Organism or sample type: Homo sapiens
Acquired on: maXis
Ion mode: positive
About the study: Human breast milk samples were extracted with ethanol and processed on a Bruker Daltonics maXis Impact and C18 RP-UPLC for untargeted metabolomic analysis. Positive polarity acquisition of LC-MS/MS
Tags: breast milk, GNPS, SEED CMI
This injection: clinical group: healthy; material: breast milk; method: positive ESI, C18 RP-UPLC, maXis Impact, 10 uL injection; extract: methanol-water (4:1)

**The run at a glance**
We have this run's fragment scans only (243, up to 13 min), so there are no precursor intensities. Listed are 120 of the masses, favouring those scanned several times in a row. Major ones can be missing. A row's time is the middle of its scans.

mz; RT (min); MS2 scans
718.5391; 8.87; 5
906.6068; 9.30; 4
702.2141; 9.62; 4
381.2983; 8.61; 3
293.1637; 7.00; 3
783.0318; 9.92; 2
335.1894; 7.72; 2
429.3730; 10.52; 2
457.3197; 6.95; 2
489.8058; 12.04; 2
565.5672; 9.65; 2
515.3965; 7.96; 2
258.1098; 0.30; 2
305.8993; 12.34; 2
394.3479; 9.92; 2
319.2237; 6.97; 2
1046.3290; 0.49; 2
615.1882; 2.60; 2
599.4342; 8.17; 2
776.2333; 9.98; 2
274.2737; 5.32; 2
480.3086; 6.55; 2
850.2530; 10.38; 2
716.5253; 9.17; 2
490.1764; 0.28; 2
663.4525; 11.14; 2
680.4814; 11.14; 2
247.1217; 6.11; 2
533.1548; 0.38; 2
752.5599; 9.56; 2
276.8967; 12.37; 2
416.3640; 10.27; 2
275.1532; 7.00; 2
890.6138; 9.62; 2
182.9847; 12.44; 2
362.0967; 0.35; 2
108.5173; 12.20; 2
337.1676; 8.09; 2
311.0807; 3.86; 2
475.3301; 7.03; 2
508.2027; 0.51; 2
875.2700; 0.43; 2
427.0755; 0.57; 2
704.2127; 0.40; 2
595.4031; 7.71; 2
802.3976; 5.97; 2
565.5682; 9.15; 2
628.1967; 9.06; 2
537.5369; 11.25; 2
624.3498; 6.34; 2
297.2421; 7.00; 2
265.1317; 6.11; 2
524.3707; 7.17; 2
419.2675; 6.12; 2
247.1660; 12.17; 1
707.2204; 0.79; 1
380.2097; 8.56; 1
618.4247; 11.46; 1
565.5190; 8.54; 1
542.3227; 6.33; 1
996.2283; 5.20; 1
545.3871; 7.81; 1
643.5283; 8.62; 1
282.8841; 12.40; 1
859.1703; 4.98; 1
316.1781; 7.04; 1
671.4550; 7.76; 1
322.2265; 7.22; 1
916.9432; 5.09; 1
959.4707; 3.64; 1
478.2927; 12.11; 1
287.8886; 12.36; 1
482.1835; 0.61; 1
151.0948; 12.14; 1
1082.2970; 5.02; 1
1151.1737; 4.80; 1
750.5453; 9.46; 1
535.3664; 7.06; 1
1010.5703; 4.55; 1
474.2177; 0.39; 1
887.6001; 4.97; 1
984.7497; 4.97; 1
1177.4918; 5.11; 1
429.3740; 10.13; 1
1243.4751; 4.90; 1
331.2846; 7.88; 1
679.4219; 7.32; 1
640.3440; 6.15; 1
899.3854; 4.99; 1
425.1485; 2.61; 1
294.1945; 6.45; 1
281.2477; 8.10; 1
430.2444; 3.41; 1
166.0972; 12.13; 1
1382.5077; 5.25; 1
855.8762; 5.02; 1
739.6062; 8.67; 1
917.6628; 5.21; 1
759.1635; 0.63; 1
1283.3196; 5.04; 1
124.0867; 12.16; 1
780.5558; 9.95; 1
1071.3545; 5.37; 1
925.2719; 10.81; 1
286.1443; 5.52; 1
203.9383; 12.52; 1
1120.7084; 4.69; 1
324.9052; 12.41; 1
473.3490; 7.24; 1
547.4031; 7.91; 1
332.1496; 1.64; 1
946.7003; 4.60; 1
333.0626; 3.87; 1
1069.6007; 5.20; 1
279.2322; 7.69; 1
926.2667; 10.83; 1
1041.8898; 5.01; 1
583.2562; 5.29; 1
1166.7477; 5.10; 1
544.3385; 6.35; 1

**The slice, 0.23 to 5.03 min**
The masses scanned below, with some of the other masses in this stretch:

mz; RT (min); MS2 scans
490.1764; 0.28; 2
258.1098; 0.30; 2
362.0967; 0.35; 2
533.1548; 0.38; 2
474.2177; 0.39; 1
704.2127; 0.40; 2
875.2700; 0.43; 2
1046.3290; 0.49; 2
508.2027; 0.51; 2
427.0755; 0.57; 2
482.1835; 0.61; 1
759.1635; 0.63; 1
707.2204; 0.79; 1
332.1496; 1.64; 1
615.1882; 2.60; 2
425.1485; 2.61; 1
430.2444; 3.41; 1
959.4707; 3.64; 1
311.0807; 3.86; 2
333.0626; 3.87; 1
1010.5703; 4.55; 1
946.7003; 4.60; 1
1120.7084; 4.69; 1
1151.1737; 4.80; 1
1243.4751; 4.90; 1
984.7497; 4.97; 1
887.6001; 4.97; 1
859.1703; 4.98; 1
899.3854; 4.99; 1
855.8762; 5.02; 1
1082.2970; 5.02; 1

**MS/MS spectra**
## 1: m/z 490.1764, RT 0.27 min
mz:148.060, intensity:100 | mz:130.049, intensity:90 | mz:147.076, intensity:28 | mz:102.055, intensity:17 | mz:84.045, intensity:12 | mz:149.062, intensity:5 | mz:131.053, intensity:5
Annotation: Reads as magnesium adduct ion (MgC17H30N4O11+). Estimated probability 0.56.

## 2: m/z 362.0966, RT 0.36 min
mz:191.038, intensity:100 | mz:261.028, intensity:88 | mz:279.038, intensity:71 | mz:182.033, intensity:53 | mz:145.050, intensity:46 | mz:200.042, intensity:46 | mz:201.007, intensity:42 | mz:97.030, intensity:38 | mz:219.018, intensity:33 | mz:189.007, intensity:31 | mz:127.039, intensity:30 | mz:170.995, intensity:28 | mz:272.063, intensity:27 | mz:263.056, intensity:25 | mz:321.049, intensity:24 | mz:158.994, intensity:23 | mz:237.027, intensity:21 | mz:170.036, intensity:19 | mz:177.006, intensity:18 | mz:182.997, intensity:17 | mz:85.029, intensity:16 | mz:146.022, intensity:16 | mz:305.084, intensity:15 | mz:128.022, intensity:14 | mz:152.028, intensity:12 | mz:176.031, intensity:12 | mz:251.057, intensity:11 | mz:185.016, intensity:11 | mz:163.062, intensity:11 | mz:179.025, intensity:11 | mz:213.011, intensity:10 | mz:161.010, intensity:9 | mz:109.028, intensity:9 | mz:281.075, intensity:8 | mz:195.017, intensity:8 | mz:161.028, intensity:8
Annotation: Losses from the precursor: C6H12O6 to 182.033. Small ions: 127.039 C6H7O3+, 109.028 C6H5O2+, 85.029 C4H5O2+. Formula: undetermined. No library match.

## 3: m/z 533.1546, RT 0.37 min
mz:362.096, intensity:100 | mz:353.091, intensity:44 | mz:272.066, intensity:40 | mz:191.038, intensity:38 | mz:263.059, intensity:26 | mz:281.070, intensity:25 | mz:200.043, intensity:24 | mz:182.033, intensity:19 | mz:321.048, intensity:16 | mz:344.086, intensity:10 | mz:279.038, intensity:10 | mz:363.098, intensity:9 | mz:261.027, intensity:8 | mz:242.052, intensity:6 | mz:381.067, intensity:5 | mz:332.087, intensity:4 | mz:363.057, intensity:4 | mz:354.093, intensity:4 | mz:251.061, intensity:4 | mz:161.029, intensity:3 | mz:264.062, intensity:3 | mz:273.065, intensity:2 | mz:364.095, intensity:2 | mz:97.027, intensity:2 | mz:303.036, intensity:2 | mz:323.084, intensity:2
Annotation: Losses from the precursor: C6H12O6 to 353.091. Tentative formulas, best first: C20H29N4O11S+ 0.15. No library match.

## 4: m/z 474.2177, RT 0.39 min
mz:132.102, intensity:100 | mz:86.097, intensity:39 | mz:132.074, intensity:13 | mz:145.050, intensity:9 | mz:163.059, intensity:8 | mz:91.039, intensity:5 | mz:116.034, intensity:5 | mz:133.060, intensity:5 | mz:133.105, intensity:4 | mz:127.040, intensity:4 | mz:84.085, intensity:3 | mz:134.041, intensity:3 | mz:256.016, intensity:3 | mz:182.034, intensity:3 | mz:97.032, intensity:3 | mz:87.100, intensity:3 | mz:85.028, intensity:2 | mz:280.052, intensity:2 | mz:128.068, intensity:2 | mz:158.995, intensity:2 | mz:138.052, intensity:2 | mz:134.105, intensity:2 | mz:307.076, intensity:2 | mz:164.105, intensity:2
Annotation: Small ions: 116.034 C4H6NO3+, 91.039 C3H7O3+, 86.097 C5H12N+. Formula: undetermined. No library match.

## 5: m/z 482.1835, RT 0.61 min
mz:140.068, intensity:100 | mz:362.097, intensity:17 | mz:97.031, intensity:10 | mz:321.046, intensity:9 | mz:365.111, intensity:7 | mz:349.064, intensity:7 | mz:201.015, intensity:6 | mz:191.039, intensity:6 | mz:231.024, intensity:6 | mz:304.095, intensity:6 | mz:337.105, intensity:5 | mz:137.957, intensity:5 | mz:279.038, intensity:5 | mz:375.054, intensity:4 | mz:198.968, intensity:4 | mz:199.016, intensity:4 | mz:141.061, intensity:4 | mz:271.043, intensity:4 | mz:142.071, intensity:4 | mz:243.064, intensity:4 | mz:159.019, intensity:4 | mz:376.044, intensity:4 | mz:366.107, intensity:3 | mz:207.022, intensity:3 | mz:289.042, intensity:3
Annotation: Formula: undetermined. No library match.

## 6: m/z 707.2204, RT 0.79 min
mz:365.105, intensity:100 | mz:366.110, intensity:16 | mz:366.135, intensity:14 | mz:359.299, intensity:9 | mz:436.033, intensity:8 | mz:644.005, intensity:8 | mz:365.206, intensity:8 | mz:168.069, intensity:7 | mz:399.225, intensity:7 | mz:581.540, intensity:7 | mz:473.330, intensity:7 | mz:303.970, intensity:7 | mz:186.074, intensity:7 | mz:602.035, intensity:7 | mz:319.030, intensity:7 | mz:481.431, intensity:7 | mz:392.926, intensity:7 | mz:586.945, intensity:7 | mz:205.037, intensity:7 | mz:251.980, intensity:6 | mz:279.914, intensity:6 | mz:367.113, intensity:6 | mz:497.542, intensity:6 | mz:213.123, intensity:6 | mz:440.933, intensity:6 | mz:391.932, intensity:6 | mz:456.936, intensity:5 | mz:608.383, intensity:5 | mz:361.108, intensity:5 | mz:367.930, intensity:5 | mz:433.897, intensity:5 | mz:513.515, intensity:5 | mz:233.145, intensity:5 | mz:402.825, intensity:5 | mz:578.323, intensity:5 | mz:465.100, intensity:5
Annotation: Composition C24H44NaO22+; not identified further. This scan alone may not settle the call. Estimated probability 0.92.
Annotated peaks:
- 365.105 = C12H22NaO11+
- 361.108 = C22H17O5+
- 319.030 = C11H11O11+

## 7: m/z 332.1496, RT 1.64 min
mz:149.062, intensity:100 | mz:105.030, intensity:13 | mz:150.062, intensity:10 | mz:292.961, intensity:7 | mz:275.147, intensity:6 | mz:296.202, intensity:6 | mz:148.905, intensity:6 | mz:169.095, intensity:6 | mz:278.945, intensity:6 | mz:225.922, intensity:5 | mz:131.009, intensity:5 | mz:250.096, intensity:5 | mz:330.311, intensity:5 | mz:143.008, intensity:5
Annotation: Composition C18H22NO5+; not identified further. This scan alone may not settle the call. Much of the strong signal is not assigned to this ion.

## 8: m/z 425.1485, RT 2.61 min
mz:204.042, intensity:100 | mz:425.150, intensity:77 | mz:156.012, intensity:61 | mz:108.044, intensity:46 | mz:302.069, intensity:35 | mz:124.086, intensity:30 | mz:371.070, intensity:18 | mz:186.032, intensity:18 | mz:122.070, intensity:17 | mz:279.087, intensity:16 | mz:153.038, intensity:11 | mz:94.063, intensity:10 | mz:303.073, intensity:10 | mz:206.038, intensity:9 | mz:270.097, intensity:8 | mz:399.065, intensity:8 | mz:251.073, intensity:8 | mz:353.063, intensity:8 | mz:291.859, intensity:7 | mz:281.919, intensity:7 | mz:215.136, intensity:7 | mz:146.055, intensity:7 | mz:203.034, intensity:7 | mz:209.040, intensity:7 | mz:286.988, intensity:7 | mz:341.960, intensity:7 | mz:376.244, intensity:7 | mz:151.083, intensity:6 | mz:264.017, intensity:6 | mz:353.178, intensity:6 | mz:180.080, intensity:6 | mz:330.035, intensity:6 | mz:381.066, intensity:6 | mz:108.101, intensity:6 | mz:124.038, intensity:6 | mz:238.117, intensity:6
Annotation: Likely formula C18H24N4O6S ([M+H]+, ion C18H25N4O6S+). Estimated probability 0.85. Class: Benzene and substituted derivatives. This scan alone may not settle the call.
Chance of each structure for C18H24N4O6S [M+H]+:
- 18% Cc1cc(C)nc(NS(=O)(=O)c2ccc(NC3OC(C)C(O)C(O)C3O)cc2)n1 (in silico)
- 82% none of these
Annotated peaks:
- 425.150 = precursor
- 302.069 = C12H16NO6S+ (loss of C6H9N3)
- 270.097 = C12H16NO6+ (loss of C6H9N3S)
- 251.073 = C13H15O3S+ (loss of C5H10N4O3)
- 206.038 = C9H8N3OS+
- 186.032 = C11H6O3+•
- 156.012 = C6H6NO2S+
- 146.055 = C4H8N3O3+
- 124.086 = C6H10N3+
- 108.044 = C6H6NO+

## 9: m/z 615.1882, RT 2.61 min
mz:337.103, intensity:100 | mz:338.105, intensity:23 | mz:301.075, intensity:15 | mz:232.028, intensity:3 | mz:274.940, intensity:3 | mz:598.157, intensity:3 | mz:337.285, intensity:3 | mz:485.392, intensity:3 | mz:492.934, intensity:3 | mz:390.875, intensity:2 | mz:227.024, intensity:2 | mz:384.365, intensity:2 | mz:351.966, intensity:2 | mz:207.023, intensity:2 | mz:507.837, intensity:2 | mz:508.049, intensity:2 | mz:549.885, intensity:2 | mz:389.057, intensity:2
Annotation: Tentative formulas, best first: C22H35N2O18+ 0.11. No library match.

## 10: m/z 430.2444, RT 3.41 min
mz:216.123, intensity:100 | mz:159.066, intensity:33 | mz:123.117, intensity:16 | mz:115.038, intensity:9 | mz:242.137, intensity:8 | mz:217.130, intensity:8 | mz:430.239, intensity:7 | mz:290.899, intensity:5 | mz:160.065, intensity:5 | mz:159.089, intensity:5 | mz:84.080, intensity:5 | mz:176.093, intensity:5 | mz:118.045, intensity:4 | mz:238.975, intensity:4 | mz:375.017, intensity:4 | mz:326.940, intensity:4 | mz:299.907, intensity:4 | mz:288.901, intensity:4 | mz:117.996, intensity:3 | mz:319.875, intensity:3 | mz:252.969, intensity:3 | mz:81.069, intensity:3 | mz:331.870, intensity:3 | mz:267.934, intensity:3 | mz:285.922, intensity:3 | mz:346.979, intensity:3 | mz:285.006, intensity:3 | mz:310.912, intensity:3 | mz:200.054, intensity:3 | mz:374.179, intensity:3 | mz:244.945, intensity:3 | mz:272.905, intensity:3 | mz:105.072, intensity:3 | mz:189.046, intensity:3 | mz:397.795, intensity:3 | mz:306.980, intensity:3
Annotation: Ion formula probably C21H36NO8+. This scan alone may not settle the call. Estimated probability 0.68.
Annotated peaks:
- 430.239 = precursor
- 216.123 = C10H18NO4+
- 176.093 = C7H14NO4+
- 159.066 = C7H11O4+
- 123.117 = C9H15+
- 84.080 = C5H10N+

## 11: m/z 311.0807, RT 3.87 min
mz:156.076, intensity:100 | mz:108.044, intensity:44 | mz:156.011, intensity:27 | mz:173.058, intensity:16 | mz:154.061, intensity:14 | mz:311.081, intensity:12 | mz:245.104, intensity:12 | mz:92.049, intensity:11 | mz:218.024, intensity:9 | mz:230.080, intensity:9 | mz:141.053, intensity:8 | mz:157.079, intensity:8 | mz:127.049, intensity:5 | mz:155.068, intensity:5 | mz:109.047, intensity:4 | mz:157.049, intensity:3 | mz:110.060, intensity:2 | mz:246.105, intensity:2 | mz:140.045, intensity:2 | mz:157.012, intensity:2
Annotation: [M+H]+ of C12H14N4O4S, probably Sulfadimethoxine, COc1cc(NS(=O)(=O)c2ccc(N)cc2)nc(OC)n1. Estimated probability 0.78. Class: Benzene and substituted derivatives.
Chance of each structure for C12H14N4O4S [M+H]+:
- 78% Sulfadimethoxine, COc1cc(NS(=O)(=O)c2ccc(N)cc2)nc(OC)n1
- 9% sulphamoprine, COc1cc(OC)nc(NS(=O)(=O)c2ccc(N)cc2)n1
- 5% Sulfadoxine, COc1ncnc(NS(=O)(=O)c2ccc(N)cc2)c1OC
- 8% none of these
Annotated peaks:
- 311.081 = precursor
- 245.104 = C12H13N4O2+ (loss of H2O2S)
- 218.024 = C6H8N3O4S+ (piece *S(=O)(=O)Nc1cc(OC)nc(OC)n1)
- 173.058 = C9H7N3O+•
- 156.076 = C6H10N3O2+ (piece *Nc1cc(OC)nc(OC)n1)
- 156.011 = C6H6NO2S+ (piece *S(=O)(=O)c1ccc(N)cc1)
- 154.061 = C6H8N3O2+ (piece *Nc1cc(OC)nc(OC)n1)
- 127.049 = C5H7N2O2+ (loss of C7H8N2O2S)
- 108.044 = C6H6NO+
- 92.049 = C6H6N+ (piece *c1ccc(N)cc1)

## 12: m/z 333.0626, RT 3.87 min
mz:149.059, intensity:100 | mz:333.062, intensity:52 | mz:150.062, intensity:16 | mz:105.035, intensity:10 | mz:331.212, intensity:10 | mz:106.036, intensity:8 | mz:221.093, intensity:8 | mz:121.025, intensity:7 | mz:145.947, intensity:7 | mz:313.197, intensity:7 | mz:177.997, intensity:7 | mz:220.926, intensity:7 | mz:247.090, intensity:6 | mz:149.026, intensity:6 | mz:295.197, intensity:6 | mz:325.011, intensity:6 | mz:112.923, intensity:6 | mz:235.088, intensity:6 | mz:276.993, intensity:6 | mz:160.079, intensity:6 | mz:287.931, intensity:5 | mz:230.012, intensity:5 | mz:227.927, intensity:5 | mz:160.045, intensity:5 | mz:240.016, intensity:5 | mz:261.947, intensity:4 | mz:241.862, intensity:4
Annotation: Comes out with scan 11, and the two masses fit one molecule, C12H14N4O4S, as [M+H]+ there and [M+Na]+ here. [M+Na]+ of C12H14N4O4S, probably Sulfadimethoxine, COc1cc(NS(=O)(=O)c2ccc(N)cc2)nc(OC)n1. Estimated probability 0.74. Class: Benzene and substituted derivatives. Another ion of the same compound would help confirm this.
Annotated peaks:
- 333.062 = precursor
- 221.093 = C11H13N2O3+ (loss of CHN2NaOS)
- 149.059 = C9H9O2+ (loss of C3H5N4NaO2S)

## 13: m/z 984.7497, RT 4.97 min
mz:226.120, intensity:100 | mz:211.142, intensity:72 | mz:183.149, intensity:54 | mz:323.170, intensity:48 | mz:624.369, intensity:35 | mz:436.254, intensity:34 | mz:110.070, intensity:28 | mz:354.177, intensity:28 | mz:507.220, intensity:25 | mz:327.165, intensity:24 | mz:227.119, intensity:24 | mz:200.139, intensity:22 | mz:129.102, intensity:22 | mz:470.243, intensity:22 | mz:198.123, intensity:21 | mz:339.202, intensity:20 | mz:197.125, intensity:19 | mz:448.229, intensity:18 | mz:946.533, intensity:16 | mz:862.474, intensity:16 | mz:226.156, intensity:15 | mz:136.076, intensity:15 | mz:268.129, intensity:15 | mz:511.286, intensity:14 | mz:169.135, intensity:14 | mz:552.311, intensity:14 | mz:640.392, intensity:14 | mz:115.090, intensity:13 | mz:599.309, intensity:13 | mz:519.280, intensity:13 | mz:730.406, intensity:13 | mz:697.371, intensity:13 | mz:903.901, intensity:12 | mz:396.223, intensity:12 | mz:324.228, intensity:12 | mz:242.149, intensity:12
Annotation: Small ions: 136.076 C8H10NO+, 110.070 C5H8N3+. Formula: undetermined. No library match.

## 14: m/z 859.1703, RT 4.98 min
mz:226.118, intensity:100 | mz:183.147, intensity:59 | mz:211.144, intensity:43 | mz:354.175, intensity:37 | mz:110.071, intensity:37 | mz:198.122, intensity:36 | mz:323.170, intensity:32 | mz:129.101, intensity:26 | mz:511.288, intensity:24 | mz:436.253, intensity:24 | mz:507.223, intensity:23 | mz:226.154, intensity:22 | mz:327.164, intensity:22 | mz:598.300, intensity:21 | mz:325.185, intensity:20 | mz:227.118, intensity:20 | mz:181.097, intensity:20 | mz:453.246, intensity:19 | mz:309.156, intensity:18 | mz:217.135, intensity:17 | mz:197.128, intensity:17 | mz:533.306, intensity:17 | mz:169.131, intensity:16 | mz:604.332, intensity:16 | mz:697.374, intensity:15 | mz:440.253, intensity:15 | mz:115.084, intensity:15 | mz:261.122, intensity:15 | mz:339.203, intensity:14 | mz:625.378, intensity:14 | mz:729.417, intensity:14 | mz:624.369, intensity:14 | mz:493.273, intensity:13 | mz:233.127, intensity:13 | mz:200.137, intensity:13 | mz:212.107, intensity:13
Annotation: Small ions: 110.071 C5H8N3+. Formula: undetermined. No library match.

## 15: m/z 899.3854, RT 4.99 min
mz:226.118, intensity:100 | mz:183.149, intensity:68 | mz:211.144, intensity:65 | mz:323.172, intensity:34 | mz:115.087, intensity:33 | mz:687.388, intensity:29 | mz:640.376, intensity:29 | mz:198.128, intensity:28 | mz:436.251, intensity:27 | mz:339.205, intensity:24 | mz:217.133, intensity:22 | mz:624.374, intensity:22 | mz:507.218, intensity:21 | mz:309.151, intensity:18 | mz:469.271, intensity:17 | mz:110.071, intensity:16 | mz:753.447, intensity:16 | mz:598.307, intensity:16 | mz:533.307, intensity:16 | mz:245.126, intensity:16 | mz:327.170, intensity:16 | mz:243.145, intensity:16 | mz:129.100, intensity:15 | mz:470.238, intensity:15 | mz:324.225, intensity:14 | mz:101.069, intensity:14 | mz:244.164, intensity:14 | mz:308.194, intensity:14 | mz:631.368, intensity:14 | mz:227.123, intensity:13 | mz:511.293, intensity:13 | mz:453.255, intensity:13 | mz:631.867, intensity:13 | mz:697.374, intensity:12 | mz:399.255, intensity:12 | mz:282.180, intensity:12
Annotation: Small ions: 115.087 C5H11N2O+, 110.071 C5H8N3+. Formula: undetermined. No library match.

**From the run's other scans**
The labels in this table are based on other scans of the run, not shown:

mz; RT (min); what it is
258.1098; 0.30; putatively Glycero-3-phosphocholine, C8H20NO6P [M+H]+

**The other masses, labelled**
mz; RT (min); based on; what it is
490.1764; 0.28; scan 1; probably a magnesium adduct ion
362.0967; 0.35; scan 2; not assigned
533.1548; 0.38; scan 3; not assigned
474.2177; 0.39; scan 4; not assigned
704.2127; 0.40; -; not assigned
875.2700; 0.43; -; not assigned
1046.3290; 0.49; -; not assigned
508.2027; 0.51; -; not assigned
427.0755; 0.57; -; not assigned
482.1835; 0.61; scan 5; not assigned
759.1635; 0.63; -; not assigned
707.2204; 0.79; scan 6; probably C24H44NaO22+
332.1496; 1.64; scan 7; probably C18H22NO5+ (the spectrum may be mixed)
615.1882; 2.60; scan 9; not assigned
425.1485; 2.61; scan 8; probably C18H24N4O6S [M+H]+
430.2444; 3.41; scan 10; tentatively C21H36NO8+
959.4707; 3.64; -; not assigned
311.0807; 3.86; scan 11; likely Sulfadimethoxine, C12H14N4O4S [M+H]+, often an added standard
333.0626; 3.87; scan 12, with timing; probably [M+Na]+ of the molecule that gives 311.0807 (likely Sulfadimethoxine), often an added standard
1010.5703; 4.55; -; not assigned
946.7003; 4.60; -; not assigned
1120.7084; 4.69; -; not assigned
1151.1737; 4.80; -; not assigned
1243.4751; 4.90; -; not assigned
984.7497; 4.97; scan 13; not assigned
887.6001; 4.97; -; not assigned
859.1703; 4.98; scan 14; not assigned
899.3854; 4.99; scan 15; not assigned
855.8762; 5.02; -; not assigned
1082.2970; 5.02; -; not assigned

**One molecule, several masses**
- At 3.86 min, 2 masses probably come from one molecule, likely Sulfadimethoxine (C12H14N4O4S), often an added standard: 311.0807 [M+H]+ and 333.0626 [M+Na]+.